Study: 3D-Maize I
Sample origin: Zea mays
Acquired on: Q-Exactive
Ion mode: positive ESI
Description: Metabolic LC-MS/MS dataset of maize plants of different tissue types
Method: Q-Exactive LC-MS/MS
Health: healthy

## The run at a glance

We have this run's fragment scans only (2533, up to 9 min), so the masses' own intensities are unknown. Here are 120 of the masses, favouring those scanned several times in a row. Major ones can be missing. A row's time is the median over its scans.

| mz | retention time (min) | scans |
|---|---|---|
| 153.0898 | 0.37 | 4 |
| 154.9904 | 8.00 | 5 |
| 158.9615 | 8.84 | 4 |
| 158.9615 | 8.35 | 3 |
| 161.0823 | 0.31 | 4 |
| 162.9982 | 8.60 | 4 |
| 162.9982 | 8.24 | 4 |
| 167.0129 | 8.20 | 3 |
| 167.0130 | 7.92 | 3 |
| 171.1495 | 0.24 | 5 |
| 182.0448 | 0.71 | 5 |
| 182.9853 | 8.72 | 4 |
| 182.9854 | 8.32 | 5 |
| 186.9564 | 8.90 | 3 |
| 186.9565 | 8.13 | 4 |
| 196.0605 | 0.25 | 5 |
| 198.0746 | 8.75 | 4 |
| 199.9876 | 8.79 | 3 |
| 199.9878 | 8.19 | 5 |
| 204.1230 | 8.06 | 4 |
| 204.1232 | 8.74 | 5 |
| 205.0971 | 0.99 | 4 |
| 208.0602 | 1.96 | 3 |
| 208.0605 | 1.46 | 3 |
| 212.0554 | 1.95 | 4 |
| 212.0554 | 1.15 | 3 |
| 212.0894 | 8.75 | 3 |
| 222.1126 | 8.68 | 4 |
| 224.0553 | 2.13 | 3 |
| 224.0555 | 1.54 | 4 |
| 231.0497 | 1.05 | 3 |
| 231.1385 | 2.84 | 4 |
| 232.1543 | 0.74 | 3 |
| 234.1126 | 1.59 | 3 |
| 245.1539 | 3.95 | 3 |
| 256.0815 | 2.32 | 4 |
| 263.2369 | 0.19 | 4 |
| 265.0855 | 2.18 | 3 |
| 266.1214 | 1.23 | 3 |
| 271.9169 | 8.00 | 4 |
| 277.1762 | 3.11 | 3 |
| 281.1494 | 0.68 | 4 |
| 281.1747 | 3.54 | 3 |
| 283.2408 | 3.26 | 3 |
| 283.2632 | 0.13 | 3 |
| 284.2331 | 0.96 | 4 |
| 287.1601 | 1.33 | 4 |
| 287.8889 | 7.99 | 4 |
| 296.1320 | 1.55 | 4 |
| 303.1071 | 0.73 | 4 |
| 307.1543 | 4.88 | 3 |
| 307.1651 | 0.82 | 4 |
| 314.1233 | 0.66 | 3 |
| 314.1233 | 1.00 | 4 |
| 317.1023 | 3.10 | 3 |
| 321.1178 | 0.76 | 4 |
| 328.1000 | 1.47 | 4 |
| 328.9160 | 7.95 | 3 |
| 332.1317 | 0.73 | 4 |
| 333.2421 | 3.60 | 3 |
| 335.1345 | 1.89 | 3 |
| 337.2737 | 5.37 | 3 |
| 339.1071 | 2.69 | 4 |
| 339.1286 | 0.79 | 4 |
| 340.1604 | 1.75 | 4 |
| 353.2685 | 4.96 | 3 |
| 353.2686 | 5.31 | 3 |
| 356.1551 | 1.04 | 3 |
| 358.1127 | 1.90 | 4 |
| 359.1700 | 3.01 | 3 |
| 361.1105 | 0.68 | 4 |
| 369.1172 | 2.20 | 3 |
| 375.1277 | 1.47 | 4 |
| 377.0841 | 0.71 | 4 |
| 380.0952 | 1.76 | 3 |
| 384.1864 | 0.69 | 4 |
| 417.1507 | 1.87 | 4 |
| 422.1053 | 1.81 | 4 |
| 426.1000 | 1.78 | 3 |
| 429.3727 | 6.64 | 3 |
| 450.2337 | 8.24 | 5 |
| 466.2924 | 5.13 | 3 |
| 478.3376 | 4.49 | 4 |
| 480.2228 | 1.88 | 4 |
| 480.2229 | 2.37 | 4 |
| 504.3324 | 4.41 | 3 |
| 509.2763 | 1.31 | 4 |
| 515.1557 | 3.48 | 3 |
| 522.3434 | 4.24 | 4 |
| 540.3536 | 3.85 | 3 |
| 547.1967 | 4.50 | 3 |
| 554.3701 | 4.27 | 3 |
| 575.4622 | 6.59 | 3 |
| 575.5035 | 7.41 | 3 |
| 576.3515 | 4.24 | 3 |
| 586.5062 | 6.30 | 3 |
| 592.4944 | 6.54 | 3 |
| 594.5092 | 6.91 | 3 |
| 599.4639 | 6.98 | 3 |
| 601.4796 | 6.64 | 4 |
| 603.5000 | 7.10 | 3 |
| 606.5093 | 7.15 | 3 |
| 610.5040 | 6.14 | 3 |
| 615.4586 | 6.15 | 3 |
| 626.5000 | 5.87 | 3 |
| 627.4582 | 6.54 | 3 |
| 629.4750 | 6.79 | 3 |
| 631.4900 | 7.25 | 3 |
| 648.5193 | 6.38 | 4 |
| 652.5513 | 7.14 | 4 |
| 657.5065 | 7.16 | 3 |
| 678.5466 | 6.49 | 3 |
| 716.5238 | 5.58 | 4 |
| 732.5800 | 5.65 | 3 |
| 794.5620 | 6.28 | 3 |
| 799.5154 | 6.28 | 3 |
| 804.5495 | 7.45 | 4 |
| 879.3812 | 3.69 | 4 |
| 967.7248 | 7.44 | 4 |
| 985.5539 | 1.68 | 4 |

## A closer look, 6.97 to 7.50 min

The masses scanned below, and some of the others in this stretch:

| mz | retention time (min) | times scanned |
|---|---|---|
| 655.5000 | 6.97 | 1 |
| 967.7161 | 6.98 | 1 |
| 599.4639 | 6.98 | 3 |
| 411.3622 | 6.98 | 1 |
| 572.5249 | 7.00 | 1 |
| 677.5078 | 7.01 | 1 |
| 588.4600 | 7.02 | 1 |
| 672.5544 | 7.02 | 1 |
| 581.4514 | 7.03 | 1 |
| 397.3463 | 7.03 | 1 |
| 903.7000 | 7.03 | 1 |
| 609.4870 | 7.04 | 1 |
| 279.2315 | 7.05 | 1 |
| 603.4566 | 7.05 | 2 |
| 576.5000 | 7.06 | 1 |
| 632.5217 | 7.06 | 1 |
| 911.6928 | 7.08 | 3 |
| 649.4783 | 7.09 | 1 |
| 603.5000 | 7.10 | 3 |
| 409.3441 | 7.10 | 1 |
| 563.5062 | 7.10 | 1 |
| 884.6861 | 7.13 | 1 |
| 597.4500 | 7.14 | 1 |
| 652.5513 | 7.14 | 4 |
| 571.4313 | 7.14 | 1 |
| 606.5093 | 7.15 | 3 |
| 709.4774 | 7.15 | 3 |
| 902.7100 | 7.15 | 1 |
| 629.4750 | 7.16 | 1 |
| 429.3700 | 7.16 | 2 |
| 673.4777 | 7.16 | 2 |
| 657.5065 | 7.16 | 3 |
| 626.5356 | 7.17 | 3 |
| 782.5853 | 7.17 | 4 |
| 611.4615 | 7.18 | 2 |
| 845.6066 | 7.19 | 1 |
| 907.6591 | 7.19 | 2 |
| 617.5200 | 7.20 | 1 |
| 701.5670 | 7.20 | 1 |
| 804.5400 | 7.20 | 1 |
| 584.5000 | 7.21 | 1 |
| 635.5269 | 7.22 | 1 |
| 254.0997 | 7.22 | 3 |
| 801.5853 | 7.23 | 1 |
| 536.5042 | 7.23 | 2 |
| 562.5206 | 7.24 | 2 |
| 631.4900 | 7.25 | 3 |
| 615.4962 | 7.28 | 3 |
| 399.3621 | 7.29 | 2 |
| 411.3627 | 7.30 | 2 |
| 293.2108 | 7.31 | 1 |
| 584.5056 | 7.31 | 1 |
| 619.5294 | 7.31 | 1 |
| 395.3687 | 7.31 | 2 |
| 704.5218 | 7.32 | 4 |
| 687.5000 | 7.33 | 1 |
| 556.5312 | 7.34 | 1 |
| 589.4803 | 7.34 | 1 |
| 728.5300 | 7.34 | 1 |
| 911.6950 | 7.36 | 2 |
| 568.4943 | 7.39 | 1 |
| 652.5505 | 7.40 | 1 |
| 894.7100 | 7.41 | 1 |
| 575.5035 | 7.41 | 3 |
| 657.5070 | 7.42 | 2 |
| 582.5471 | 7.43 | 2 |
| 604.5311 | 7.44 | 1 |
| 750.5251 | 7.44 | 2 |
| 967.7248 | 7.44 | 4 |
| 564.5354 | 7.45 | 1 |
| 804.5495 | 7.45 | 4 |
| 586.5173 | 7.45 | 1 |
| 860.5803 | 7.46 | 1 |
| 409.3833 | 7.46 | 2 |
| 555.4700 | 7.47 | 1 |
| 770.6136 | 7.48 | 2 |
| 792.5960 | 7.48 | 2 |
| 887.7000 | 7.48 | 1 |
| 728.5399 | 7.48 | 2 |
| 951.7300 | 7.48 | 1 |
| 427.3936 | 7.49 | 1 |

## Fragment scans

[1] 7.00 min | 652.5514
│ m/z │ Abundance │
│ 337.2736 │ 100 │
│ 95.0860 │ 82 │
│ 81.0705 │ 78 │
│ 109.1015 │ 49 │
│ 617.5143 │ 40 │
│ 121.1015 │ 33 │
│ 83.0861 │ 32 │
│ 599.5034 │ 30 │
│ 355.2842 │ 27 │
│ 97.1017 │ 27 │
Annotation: Best ion formula, uncertain: C39H74NO6+.
Peak assignments: 81.0705 C6H9+; 83.0861 C6H11+; 95.0860 C7H11+; 97.1017 C7H13+; 109.1015 C8H13+; 121.1015 C9H13+; 337.2736 C21H37O3+; 355.2842 C21H39O4+; 599.5034 C39H67O4+ (2 H2O + NH3 lost); 617.5143 C39H69O5+ (H2O + NH3 lost)

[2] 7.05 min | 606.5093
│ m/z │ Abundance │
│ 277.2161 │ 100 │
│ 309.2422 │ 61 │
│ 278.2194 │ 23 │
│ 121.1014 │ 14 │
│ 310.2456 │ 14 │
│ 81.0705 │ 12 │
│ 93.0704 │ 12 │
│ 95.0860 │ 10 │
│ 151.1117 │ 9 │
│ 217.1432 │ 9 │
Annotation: C37H68NO5+; most likely C37H64O5 as [M+NH4]+. No structure assigned. Estimated probability 0.81. Likely class: Glycerolipids.
Peak assignments: 81.0705 C6H9+; 93.0704 C7H9+; 95.0860 C7H11+; 121.1014 C9H13+; 151.1117 C10H15O+; 217.1432 C11H21O4+; 277.2161 C18H29O2+; 309.2422 C19H33O3+

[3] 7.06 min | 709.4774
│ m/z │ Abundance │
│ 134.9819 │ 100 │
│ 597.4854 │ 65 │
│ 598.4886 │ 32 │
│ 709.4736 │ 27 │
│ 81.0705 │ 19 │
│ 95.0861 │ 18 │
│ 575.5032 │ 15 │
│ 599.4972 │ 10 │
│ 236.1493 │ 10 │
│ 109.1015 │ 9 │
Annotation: C38H71NaO8P+; most likely C38H71O8P as [M+Na]+. No structure assigned. Estimated probability 0.92. Likely class: Glycerophospholipids.
Peak assignments: 81.0705 C6H9+; 95.0861 C7H11+; 109.1015 C8H13+; 134.9819 CH5NaO4P+; 709.4736 C38H71NaO8P+ precursor

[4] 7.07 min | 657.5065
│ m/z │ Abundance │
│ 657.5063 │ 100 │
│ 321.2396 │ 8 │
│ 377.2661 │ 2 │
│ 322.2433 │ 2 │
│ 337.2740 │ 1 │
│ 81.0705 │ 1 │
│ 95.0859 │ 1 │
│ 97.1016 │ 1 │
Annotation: C39H70NaO6+; most likely C39H70O6 as [M+Na]+. No structure assigned. Estimated probability 0.88.
Peak assignments: 81.0705 C6H9+; 95.0859 C7H11+; 97.1016 C7H13+; 321.2396 C18H34NaO3+; 337.2740 C21H37O3+; 377.2661 C21H38NaO4+; 657.5063 C39H70NaO6+ precursor

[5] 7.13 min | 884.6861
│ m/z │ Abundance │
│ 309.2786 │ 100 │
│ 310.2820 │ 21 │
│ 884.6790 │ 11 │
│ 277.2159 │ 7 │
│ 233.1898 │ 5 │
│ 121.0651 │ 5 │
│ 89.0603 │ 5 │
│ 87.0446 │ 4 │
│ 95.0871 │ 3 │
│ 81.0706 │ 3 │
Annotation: C50H94NO11+; most likely C50H90O11 as [M+NH4]+. No structure assigned. Estimated probability 0.79. Likely class: Benzene and substituted derivatives.
Peak assignments: 121.0651 C8H9O+; 233.1898 C16H25O+; 277.2159 C18H29O2+; 309.2786 C20H37O2+; 884.6790 C50H94NO11+ precursor
Structure candidates for C50H90O11 [M+NH4]+, most likely first: CCCCCCCCC=CCCCCCCCC(=O)OCCOCCOCCOCCOCCOCCOCCOCCOCCOc1ccc(CCCCCCCC)cc1 (in silico): 0.20; something else: 0.80

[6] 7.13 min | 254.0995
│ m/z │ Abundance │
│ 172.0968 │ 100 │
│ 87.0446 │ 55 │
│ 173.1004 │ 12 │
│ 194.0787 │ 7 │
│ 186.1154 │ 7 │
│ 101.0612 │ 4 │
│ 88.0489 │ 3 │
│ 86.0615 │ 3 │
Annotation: Tentatively 2-[acetyl(2-acetyloxyethyl)amino]ethyl acetate, CC(=O)OCCN(CCOC(C)=O)C(C)=O (C10H17NO5, [M+Na]+). Estimated probability 0.65. Likely class: Carboxylic acids and derivatives.
Peak assignments: 87.0446 C4H7O2+ (C6H10NNaO3 lost); 172.0968 C8H14NO3+ (C2H3NaO2 lost); 194.0787 C8H13NNaO3+ (C2H4O2 lost)
Structure candidates for C10H17NO5 [M+Na]+, most likely first: 2-[acetyl(2-acetyloxyethyl)amino]ethyl acetate, CC(=O)OCCN(CCOC(C)=O)C(C)=O: 0.65; something else: 0.35

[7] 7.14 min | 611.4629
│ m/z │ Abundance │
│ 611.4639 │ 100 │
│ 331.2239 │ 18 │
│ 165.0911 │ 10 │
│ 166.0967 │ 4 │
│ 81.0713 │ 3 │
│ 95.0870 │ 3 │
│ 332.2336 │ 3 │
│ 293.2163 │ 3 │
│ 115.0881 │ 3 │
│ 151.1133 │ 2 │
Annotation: Best ion formula, uncertain: C37H64NaO5+. Estimated probability 0.51.
Peak assignments: 165.0911 C10H13O2+; 331.2239 C19H32NaO3+; 611.4639 C37H64NaO5+ precursor

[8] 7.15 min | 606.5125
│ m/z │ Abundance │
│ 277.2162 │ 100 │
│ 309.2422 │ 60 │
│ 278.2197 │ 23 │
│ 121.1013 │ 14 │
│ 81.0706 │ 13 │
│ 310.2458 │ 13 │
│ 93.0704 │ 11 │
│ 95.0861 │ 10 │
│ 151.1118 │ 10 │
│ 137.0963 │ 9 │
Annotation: C37H68NO5+; most likely C37H64O5 as [M+NH4]+. No structure assigned. Estimated probability 0.80. Likely class: Glycerolipids.
Peak assignments: 81.0706 C6H9+; 93.0704 C7H9+; 95.0861 C7H11+; 121.1013 C9H13+; 137.0963 C9H13O+; 151.1118 C10H15O+; 277.2162 C18H29O2+; 309.2422 C19H33O3+

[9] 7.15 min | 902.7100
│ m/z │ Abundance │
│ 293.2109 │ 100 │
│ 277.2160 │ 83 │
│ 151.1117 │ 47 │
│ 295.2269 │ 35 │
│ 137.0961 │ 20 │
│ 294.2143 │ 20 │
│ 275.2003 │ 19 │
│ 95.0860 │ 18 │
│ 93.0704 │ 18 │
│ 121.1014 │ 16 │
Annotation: By mass alone: 121.1014 C9H13+, 95.0860 C7H11+, 93.0704 C7H9+.

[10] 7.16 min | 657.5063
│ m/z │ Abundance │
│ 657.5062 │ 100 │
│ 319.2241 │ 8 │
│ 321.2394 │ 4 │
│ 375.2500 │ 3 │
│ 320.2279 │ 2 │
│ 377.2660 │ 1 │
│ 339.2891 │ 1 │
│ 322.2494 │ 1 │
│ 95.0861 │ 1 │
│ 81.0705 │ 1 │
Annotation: Best ion formula, uncertain: C39H70NaO6+.
Peak assignments: 81.0705 C6H9+; 95.0861 C7H11+; 319.2241 C18H32NaO3+; 321.2394 C18H34NaO3+; 375.2500 C21H36NaO4+; 377.2660 C21H38NaO4+; 657.5062 C39H70NaO6+ precursor

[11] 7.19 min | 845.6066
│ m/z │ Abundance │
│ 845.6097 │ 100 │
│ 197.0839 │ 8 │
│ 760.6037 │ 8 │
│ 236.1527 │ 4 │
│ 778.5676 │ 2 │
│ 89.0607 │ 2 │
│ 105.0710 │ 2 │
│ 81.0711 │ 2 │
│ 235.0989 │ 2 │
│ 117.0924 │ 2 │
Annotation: By mass alone: 105.0710 C8H9+, 89.0607 C4H9O2+. Possible markers: 89.0607 (polyethylene glycol unit).

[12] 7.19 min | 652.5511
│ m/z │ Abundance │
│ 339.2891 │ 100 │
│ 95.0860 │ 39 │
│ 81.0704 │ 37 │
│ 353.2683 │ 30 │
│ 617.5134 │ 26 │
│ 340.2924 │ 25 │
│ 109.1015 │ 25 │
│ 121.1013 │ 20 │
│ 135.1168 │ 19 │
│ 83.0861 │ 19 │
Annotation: Comes out with scan 4, and the two masses fit one molecule, C39H70O6, as [M+Na]+ there and [M+NH4]+ here. So this ion is probably C39H74NO6+.
Peak assignments: 81.0704 C6H9+; 83.0861 C6H11+; 95.0860 C7H11+; 109.1015 C8H13+; 121.1013 C9H13+; 135.1168 C10H15+; 339.2891 C21H39O3+; 353.2683 C21H37O4+; 617.5134 C39H69O5+ (H2O + NH3 lost)

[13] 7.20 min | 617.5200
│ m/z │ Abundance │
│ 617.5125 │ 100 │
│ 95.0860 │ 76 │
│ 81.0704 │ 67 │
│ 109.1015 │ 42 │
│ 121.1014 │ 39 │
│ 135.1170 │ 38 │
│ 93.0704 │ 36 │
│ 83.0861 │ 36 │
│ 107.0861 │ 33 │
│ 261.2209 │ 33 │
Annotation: By mass alone: 135.1170 C10H15+, 121.1014 C9H13+, 109.1015 C8H13+, 107.0861 C8H11+, 95.0860 C7H11+, 93.0704 C7H9+, 83.0861 C6H11+, 81.0704 C6H9+.

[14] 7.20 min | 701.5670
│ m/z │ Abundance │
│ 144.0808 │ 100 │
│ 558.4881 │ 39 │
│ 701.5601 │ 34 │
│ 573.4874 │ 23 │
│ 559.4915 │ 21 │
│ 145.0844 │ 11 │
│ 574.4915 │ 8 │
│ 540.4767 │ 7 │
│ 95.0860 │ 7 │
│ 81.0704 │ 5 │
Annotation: By mass alone: 144.0808 C10H10N+, 95.0860 C7H11+, 81.0704 C6H9+.

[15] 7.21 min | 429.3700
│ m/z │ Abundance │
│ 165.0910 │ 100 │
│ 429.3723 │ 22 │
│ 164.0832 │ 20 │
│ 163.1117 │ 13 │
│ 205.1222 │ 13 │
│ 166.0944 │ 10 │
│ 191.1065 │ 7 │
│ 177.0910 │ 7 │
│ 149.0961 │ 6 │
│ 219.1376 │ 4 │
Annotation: C29H49O2+; most likely C29H48O2 as [M+H]+. No structure assigned. Estimated probability 0.74. Likely class: Prenol lipids.
Peak assignments: 149.0961 C10H13O+; 163.1117 C11H15O+; 164.0832 C10H12O2+•; 165.0910 C10H13O2+; 177.0910 C11H13O2+; 191.1065 C12H15O2+; 205.1222 C13H17O2+; 219.1376 C14H19O2+; 429.3723 C29H49O2+ precursor

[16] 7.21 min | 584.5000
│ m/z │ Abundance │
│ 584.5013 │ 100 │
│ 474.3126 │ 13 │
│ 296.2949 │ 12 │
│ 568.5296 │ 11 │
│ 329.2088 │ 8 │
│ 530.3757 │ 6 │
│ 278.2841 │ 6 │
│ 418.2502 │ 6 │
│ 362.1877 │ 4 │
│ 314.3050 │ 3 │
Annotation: Best ion formula, uncertain: C36H67NNaO3+. This ion alone may not settle the call.

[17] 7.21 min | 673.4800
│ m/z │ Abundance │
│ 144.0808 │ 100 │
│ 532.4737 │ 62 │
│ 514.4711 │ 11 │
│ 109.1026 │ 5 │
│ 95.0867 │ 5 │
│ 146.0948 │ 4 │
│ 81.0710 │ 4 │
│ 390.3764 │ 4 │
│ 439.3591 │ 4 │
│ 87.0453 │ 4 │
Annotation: Elutes with scan 4, and together they fit one molecule, C39H70O6, as [M+Na]+ there and [M+K]+ here. Going by this scan only: Best ion formula, uncertain: C37H70O8P+. This ion alone may not settle the call.

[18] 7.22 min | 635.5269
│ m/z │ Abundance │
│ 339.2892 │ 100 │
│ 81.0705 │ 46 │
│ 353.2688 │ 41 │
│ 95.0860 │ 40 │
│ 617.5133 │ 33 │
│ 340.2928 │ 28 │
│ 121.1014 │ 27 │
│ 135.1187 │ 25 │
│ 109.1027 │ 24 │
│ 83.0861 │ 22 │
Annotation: Appears at about the same time as scan 4, and together they fit one molecule, C39H70O6, as [M+Na]+ there and [M+H]+ here. The ion is then C39H71O6+.
Peak assignments: 81.0705 C6H9+; 83.0861 C6H11+; 95.0860 C7H11+; 121.1014 C9H13+; 339.2892 C21H39O3+; 353.2688 C21H37O4+; 617.5133 C39H69O5+ (H2O lost)

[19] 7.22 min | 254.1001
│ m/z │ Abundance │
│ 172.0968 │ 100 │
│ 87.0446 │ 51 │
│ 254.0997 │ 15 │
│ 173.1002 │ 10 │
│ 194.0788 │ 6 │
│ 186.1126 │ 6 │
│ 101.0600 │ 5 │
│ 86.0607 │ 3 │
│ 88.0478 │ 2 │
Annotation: Tentatively 2-[acetyl(2-acetyloxyethyl)amino]ethyl acetate, CC(=O)OCCN(CCOC(C)=O)C(C)=O (C10H17NO5, [M+Na]+). Estimated probability 0.65. Likely class: Carboxylic acids and derivatives.
Peak assignments: 87.0446 C4H7O2+ (C6H10NNaO3 lost); 101.0600 C5H9O2+ (C5H8NNaO3 lost); 172.0968 C8H14NO3+ (C2H3NaO2 lost); 186.1126 C9H16NO3+ (CHNaO2 lost); 194.0788 C8H13NNaO3+ (C2H4O2 lost); 254.0997 C10H17NNaO5+ precursor
Structure candidates for C10H17NO5 [M+Na]+, most likely first: 2-[acetyl(2-acetyloxyethyl)amino]ethyl acetate, CC(=O)OCCN(CCOC(C)=O)C(C)=O: 0.65; something else: 0.35

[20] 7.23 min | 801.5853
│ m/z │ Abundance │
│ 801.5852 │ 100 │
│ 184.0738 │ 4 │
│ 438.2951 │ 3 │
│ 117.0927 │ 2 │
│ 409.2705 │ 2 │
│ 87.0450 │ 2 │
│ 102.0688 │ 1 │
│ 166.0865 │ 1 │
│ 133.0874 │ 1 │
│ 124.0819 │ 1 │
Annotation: By mass alone: 87.0450 C4H7O2+.

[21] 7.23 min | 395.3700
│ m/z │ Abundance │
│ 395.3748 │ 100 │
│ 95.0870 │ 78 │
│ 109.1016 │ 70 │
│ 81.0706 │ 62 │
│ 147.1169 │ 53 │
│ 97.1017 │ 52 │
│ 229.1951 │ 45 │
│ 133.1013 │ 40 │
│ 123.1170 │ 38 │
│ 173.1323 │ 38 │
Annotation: By mass alone: 173.1323 C13H17+, 147.1169 C11H15+, 133.1013 C10H13+, 123.1170 C9H15+, 109.1016 C8H13+, 97.1017 C7H13+, 81.0706 C6H9+.

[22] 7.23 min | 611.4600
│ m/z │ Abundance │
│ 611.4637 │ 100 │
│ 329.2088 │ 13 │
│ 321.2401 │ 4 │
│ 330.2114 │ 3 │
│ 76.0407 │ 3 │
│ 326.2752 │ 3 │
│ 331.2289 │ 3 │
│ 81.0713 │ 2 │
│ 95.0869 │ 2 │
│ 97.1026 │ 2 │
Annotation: No annotation.

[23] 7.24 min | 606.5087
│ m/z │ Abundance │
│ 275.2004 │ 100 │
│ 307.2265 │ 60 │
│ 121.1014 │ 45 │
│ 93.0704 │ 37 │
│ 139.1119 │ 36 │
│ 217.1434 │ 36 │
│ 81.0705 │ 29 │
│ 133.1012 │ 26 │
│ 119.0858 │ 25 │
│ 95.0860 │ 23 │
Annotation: C37H68NO5+; most likely C37H64O5 as [M+NH4]+. No structure assigned. This scan alone may not settle the call. Estimated probability 0.74.
Peak assignments: 81.0705 C6H9+; 93.0704 C7H9+; 95.0860 C7H11+; 119.0858 C9H11+; 121.1014 C9H13+; 133.1012 C10H13+; 139.1119 C9H15O+; 217.1434 C11H21O4+; 275.2004 C18H27O2+; 307.2265 C19H31O3+

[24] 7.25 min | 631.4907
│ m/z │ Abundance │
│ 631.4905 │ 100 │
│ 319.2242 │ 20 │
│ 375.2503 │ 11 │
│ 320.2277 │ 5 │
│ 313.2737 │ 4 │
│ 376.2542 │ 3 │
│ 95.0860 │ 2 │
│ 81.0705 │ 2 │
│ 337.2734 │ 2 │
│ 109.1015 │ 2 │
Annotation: Best ion formula, uncertain: C37H68NaO6+.
Peak assignments: 81.0705 C6H9+; 95.0860 C7H11+; 109.1015 C8H13+; 313.2737 C19H37O3+; 319.2242 C18H32NaO3+; 375.2503 C21H36NaO4+; 631.4905 C37H68NaO6+ precursor

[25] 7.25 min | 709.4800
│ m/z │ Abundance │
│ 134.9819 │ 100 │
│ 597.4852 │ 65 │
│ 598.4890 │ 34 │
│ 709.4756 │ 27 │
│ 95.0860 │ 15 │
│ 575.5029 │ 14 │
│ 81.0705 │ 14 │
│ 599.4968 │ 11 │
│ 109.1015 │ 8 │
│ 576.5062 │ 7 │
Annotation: C38H71NaO8P+; most likely C38H71O8P as [M+Na]+. No structure assigned. Estimated probability 0.98. Likely class: Glycerophospholipids.
Peak assignments: 81.0705 C6H9+; 95.0860 C7H11+; 109.1015 C8H13+; 134.9819 CH5NaO4P+; 709.4756 C38H71NaO8P+ precursor
Structure candidates for C38H71O8P [M+Na]+, most likely first: CCCCCC=CCC=CCCCCCCCC(=O)OC(COC(=O)CCCCCCCCCCCCCCC)COP(=O)(O)OC: 0.21; CCCC=CCC=CCCCCCCCC(=O)OC(COC(=O)CCCCCCCCCCCCCCCCC)COP(=O)(O)OC: 0.04; CCCCCC=CCC=CCCCCCCCCCC(=O)OC(COC(=O)CCCCCCCCCCCCC)COP(=O)(O)OC: 0.03; CCCCCCC=CCC=CCCCCCCCC(=O)OC(COC(=O)CCCCCCCCCCCCCC)COP(=O)(O)OC: 0.03; something else: 0.69

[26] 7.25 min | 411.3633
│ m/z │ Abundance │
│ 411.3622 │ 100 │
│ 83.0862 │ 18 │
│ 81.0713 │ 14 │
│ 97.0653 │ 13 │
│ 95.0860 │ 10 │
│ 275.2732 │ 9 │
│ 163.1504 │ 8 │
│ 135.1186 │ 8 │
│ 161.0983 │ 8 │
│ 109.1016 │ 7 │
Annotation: C29H47O+; most likely C29H46O as [M+H]+. No structure assigned. Estimated probability 0.81. Likely class: Steroids and steroid derivatives.
Peak assignments: 83.0862 C6H11+; 95.0860 C7H11+; 97.0653 C6H9O+; 109.1016 C8H13+; 275.2732 C20H35+ (C9H12O lost); 411.3622 C29H47O+ precursor
Structure candidates for C29H46O [M+H]+, most likely first: Stigmasta-4,6-dien-3-one, CCC(CCC(C)C1CCC2C3C=CC4=CC(=O)CCC4(C)C3CCC12C)C(C)C: 0.40; Stigmasta-3,5-dien-7-one, CCC(CCC(C)C1CCC2C3C(=O)C=C4C=CCCC4(C)C3CCC12C)C(C)C: 0.06; CCC(CCC(C)C1CCC2C3CC(=O)C4=CC=CCC4(C)C3CCC12C)C(C)C: 0.04; something else: 0.50

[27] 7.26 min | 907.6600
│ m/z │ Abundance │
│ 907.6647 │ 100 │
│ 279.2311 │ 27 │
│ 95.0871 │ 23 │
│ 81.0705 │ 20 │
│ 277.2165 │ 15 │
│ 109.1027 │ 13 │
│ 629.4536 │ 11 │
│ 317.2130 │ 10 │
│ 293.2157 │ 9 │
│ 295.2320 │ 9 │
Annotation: By mass alone: 81.0705 C6H9+.

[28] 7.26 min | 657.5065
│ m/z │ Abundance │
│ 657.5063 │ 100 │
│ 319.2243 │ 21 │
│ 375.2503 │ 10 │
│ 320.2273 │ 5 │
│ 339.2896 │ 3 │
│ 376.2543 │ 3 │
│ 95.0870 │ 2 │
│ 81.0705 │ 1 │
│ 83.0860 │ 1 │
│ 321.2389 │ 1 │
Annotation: Best ion formula, uncertain: C39H70NaO6+.
Peak assignments: 81.0705 C6H9+; 83.0860 C6H11+; 319.2243 C18H32NaO3+; 339.2896 C21H39O3+; 375.2503 C21H36NaO4+; 657.5063 C39H70NaO6+ precursor

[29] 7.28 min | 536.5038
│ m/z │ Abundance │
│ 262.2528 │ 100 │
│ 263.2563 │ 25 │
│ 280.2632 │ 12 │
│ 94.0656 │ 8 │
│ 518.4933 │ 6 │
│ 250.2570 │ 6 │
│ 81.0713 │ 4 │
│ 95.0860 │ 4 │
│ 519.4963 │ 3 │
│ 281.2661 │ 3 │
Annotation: C34H66NO3+; most likely C34H65NO3 as [M+H]+. No structure assigned. Estimated probability 0.93. Likely class: Sphingolipids. This scan alone may not settle the call.
Peak assignments: 94.0656 C6H8N+; 262.2528 C18H32N+; 280.2632 C18H34NO+; 518.4933 C34H64NO2+ (H2O lost)

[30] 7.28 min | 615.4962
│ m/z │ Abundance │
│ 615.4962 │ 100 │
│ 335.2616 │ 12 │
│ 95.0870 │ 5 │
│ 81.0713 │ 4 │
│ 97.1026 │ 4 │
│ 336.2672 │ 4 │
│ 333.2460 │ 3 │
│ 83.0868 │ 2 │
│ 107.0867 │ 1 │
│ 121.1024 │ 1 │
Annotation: Unassigned.

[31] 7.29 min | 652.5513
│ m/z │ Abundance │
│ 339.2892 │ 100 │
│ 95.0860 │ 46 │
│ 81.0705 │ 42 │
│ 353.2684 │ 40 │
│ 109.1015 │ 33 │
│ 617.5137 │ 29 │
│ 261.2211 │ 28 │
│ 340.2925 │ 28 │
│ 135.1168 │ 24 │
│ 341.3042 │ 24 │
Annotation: This mass peaks at the same time as that of scan 4, and the two masses fit one molecule, C39H70O6, as [M+Na]+ there and [M+NH4]+ here. The ion is then C39H74NO6+.
Peak assignments: 81.0705 C6H9+; 95.0860 C7H11+; 109.1015 C8H13+; 135.1168 C10H15+; 261.2211 C18H29O+; 339.2892 C21H39O3+; 341.3042 C21H41O3+; 353.2684 C21H37O4+; 617.5137 C39H69O5+ (H2O + NH3 lost)

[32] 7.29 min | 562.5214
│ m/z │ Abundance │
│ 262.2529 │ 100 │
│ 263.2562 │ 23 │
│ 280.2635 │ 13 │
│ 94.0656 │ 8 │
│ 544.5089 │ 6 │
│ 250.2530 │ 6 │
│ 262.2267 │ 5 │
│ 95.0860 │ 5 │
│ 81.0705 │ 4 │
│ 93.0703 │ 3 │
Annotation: A weak lead: Cer 36:3;O2, C36H67NO3, [M+H]+. Estimated probability 0.61.
Peak assignments: 81.0705 C6H9+; 94.0656 C6H8N+; 95.0860 C7H11+; 250.2530 C17H32N+; 262.2529 C18H32N+; 280.2635 C18H34NO+; 544.5089 C36H66NO2+ (H2O lost)

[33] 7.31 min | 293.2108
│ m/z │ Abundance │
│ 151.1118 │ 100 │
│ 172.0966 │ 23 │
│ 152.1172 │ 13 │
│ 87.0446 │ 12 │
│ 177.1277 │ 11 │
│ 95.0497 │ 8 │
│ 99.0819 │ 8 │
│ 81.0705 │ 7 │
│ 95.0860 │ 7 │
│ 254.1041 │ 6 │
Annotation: Ion formula C18H29O3+; adduct and structure open. This scan alone may not settle the call. Estimated probability 0.98.
Peak assignments: 81.0705 C6H9+; 87.0446 C4H7O2+; 95.0497 C6H7O+ (C12H22O2 lost); 95.0860 C7H11+ (C11H18O3 lost); 151.1118 C10H15O+ (C8H14O2 lost); 177.1277 C12H17O+ (C6H12O2 lost)

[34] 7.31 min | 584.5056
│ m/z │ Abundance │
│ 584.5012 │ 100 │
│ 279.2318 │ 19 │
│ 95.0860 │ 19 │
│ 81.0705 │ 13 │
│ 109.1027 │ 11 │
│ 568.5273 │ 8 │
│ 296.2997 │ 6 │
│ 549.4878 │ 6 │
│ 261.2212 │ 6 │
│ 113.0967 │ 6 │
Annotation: By mass alone: 113.0967 C7H13O+, 95.0860 C7H11+, 81.0705 C6H9+. Tentative formulas, best first: C38H66NO3+ 0.23.

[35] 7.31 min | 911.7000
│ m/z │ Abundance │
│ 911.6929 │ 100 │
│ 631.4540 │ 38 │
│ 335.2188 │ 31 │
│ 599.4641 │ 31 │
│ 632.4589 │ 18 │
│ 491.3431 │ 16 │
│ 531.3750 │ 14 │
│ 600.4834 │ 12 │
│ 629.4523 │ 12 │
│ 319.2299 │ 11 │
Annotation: Unknown.

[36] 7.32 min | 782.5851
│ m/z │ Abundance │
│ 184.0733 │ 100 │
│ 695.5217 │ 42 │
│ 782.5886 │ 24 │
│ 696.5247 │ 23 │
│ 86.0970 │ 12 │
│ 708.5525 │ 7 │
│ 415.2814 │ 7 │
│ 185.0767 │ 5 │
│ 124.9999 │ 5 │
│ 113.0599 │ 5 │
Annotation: By mass alone: 113.0599 C6H9O2+, 86.0970 C5H12N+.

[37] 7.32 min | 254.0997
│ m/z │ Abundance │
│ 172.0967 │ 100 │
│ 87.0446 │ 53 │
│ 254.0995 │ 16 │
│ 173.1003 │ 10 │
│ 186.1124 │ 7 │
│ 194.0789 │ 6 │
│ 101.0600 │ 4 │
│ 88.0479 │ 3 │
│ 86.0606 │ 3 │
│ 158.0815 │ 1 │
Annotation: Tentatively 2-[acetyl(2-acetyloxyethyl)amino]ethyl acetate, CC(=O)OCCN(CCOC(C)=O)C(C)=O (C10H17NO5, [M+Na]+). Estimated probability 0.65. Likely class: Carboxylic acids and derivatives.
Peak assignments: 87.0446 C4H7O2+ (C6H10NNaO3 lost); 101.0600 C5H9O2+ (C5H8NNaO3 lost); 172.0967 C8H14NO3+ (C2H3NaO2 lost); 186.1124 C9H16NO3+ (CHNaO2 lost); 194.0789 C8H13NNaO3+ (C2H4O2 lost); 254.0995 C10H17NNaO5+ precursor
Structure candidates for C10H17NO5 [M+Na]+, most likely first: 2-[acetyl(2-acetyloxyethyl)amino]ethyl acetate, CC(=O)OCCN(CCOC(C)=O)C(C)=O: 0.65; something else: 0.35

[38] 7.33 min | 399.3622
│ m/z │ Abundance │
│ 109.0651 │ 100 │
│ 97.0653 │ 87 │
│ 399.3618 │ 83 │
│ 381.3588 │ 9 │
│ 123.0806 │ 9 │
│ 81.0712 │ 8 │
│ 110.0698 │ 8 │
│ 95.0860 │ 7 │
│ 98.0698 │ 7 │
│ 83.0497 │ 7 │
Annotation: Tentatively campest-4-en-3-one, CC(C)C(C)CCC(C)C1CCC2C3CCC4=CC(=O)CCC4(C)C3CCC12C (C28H46O, [M+H]+). Estimated probability 0.70. Likely class: Steroids and steroid derivatives.
Peak assignments: 83.0497 C5H7O+; 95.0860 C7H11+; 97.0653 C6H9O+; 109.0651 C7H9O+; 123.0806 C8H11O+; 399.3618 C28H47O+ precursor
Structure candidates for C28H46O [M+H]+, most likely first: campest-4-en-3-one, CC(C)C(C)CCC(C)C1CCC2C3CCC4=CC(=O)CCC4(C)C3CCC12C: 0.70; CCC(C)CCCC(C)C1CCC2C3CCC4=CC(=O)CCC4(C)C3CCC12C: 0.03; something else: 0.27

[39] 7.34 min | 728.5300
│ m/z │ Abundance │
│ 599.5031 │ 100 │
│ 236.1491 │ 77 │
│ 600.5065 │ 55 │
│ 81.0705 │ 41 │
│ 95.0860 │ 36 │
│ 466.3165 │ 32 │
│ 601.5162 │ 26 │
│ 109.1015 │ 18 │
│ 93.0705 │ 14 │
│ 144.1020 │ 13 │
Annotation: By mass alone: 109.1015 C8H13+, 95.0860 C7H11+, 93.0705 C7H9+, 81.0705 C6H9+.

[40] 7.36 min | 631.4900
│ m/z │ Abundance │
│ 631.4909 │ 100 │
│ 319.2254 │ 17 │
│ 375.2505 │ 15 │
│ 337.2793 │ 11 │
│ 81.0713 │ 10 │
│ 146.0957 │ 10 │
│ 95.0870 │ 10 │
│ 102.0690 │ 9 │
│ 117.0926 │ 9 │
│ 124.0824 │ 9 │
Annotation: Best ion formula, uncertain: C37H68NaO6+.

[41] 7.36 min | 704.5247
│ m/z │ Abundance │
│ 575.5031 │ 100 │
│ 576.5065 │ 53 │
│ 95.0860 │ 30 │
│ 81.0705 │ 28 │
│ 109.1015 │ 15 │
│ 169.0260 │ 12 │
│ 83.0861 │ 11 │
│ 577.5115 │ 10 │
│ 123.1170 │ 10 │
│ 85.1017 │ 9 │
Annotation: C38H75NO8P+; most likely C38H71O8P as [M+NH4]+. No structure assigned. Estimated probability 0.96. Likely class: Glycerophospholipids.
Peak assignments: 81.0705 C6H9+; 83.0861 C6H11+; 85.1017 C6H13+; 95.0860 C7H11+; 109.1015 C8H13+; 123.1170 C9H15+; 169.0260 C4H10O5P+; 575.5031 C37H67O4+

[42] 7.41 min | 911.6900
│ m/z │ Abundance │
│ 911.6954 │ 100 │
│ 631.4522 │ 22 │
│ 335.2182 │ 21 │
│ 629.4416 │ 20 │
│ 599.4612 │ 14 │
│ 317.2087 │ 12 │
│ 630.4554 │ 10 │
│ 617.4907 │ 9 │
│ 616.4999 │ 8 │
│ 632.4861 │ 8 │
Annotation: No confident match or formula.

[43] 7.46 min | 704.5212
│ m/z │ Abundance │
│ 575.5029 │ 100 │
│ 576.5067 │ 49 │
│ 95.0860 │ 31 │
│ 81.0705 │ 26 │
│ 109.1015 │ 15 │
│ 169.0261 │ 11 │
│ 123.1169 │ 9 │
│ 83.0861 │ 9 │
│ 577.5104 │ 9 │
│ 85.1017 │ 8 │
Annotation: C38H75NO8P+; most likely C38H71O8P as [M+NH4]+. No structure assigned. Estimated probability 0.96. Likely class: Glycerophospholipids.
Peak assignments: 81.0705 C6H9+; 83.0861 C6H11+; 85.1017 C6H13+; 95.0860 C7H11+; 109.1015 C8H13+; 123.1169 C9H15+; 169.0261 C4H10O5P+; 575.5029 C37H67O4+

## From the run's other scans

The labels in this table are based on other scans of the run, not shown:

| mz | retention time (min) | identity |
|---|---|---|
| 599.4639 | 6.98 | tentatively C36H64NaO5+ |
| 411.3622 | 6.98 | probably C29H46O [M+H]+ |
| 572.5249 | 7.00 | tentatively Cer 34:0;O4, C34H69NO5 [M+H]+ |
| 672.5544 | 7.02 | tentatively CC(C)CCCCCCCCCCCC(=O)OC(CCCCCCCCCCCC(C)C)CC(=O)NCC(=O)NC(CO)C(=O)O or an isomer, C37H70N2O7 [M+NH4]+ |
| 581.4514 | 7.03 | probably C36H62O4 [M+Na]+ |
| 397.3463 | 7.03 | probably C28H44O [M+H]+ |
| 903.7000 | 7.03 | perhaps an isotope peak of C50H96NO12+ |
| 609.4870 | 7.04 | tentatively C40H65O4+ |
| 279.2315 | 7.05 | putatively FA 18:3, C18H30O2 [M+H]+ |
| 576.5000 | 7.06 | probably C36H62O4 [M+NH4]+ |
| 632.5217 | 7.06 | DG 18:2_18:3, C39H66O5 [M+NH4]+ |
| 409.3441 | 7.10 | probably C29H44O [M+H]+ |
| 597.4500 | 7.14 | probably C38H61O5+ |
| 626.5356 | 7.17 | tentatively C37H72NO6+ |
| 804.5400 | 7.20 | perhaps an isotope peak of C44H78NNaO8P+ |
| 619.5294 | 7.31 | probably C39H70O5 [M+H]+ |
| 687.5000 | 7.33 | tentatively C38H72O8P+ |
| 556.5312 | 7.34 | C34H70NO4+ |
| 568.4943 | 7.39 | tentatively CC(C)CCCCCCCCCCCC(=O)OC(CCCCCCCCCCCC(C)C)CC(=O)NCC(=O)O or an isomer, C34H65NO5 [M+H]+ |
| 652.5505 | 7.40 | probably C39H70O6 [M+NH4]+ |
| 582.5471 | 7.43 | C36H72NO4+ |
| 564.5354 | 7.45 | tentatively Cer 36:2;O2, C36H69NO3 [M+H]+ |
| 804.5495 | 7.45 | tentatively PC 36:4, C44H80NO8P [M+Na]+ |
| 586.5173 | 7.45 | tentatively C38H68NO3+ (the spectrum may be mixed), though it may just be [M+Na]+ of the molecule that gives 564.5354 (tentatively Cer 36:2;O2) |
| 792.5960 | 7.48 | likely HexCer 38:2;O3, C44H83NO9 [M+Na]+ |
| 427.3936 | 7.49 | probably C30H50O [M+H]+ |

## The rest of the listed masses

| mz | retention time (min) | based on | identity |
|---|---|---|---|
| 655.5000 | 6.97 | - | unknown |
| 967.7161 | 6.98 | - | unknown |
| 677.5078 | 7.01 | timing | probably [M+Na]+ of the molecule that gives 672.5544 (C37H70N2O7) |
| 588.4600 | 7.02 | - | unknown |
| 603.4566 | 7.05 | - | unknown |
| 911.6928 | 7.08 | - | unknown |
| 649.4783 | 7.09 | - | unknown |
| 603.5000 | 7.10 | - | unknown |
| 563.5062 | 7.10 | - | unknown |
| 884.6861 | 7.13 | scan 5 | probably C50H90O11 [M+NH4]+ |
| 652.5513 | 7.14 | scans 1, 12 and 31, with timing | probably [M+NH4]+ of the molecule that gives 657.5065 (C39H70O6) |
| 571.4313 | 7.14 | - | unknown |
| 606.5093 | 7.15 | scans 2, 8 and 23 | probably C37H64O5 [M+NH4]+ |
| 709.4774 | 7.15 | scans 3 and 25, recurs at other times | probably C38H71O8P [M+Na]+ (perhaps background, or a peak's tail) |
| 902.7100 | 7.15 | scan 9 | unknown |
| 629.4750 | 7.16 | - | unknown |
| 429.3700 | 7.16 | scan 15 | probably C29H48O2 [M+H]+ |
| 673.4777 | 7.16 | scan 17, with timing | tentatively C37H70O8P+, though it may just be [M+K]+ of the molecule that gives 657.5065 (C39H70O6) |
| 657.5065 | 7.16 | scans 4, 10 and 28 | probably C39H70O6 [M+Na]+ |
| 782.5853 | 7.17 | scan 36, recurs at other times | unknown (perhaps background, or a peak's tail) |
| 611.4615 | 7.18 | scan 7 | tentatively C37H64NaO5+ |
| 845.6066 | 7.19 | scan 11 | unknown |
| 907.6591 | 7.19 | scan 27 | unknown |
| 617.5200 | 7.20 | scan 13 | unknown |
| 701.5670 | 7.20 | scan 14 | unknown |
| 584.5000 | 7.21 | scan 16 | tentatively C36H67NNaO3+ |
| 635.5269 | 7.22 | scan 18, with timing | probably [M+H]+ of the molecule that gives 657.5065 (C39H70O6) |
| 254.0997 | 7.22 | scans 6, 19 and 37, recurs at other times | tentatively 2-[acetyl(2-acetyloxyethyl)amino]ethyl acetate, C10H17NO5 [M+Na]+, usually a lab contaminant (perhaps background, or a peak's tail) |
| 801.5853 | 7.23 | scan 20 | unknown |
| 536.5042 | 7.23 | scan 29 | probably C34H65NO3 [M+H]+ |
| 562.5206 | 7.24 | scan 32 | tentatively Cer 36:3;O2, C36H67NO3 [M+H]+ |
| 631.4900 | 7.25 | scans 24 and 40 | tentatively C37H68NaO6+ |
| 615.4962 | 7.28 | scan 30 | unknown |
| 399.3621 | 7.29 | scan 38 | tentatively campest-4-en-3-one, C28H46O [M+H]+ |
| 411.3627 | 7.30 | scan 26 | probably C29H46O [M+H]+ |
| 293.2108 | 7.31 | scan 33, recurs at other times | probably C18H29O3+ (perhaps background, or a peak's tail) |
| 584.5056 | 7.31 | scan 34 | unknown |
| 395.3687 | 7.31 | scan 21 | unknown |
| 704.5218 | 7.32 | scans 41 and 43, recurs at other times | probably C38H71O8P [M+NH4]+ (perhaps background, or a peak's tail) |
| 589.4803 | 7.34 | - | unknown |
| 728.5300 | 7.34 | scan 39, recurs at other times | unknown (perhaps background, or a peak's tail) |
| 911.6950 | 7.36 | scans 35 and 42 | unknown |
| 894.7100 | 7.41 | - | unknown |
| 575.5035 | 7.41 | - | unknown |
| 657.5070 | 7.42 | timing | probably [M+Na]+ of the molecule that gives 652.5505 (C39H70O6) |
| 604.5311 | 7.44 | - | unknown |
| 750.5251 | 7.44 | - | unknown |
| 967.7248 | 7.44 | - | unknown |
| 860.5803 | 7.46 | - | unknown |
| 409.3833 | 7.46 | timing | probably [M+H-H2O]+ of the molecule that gives 427.3936 (C30H50O) |
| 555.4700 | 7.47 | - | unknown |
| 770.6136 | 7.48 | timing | probably [M+H]+ of the molecule that gives 792.5960 (likely HexCer 38:2;O3) |
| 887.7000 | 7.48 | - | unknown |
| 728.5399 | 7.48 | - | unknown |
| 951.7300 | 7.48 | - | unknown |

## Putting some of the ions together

- At 7.02 min, 2 masses probably come from one molecule, tentatively CC(C)CCCCCCCCCCCC(=O)OC(CCCCCCCCCCCC(C)C)CC(=O)NCC(=O)NC(CO)C(=O)O or an isomer (C37H70N2O7): 672.5544 [M+NH4]+ and 677.5078 [M+Na]+.
- At 7.16 min, 3 masses probably come from one molecule, C39H70O6: 657.5065 [M+Na]+, 635.5269 [M+H]+ and 652.5513 [M+NH4]+.
- At 7.40 min, 2 masses probably come from one molecule, C39H70O6: 652.5505 [M+NH4]+ and 657.5070 [M+Na]+.
- At 7.48 min, 2 masses probably come from one molecule, likely HexCer 38:2;O3 (C44H83NO9): 792.5960 [M+Na]+ and 770.6136 [M+H]+.
- At 7.49 min, 2 masses probably come from one molecule, C30H50O: 427.3936 [M+H]+ and 409.3833 [M+H-H2O]+.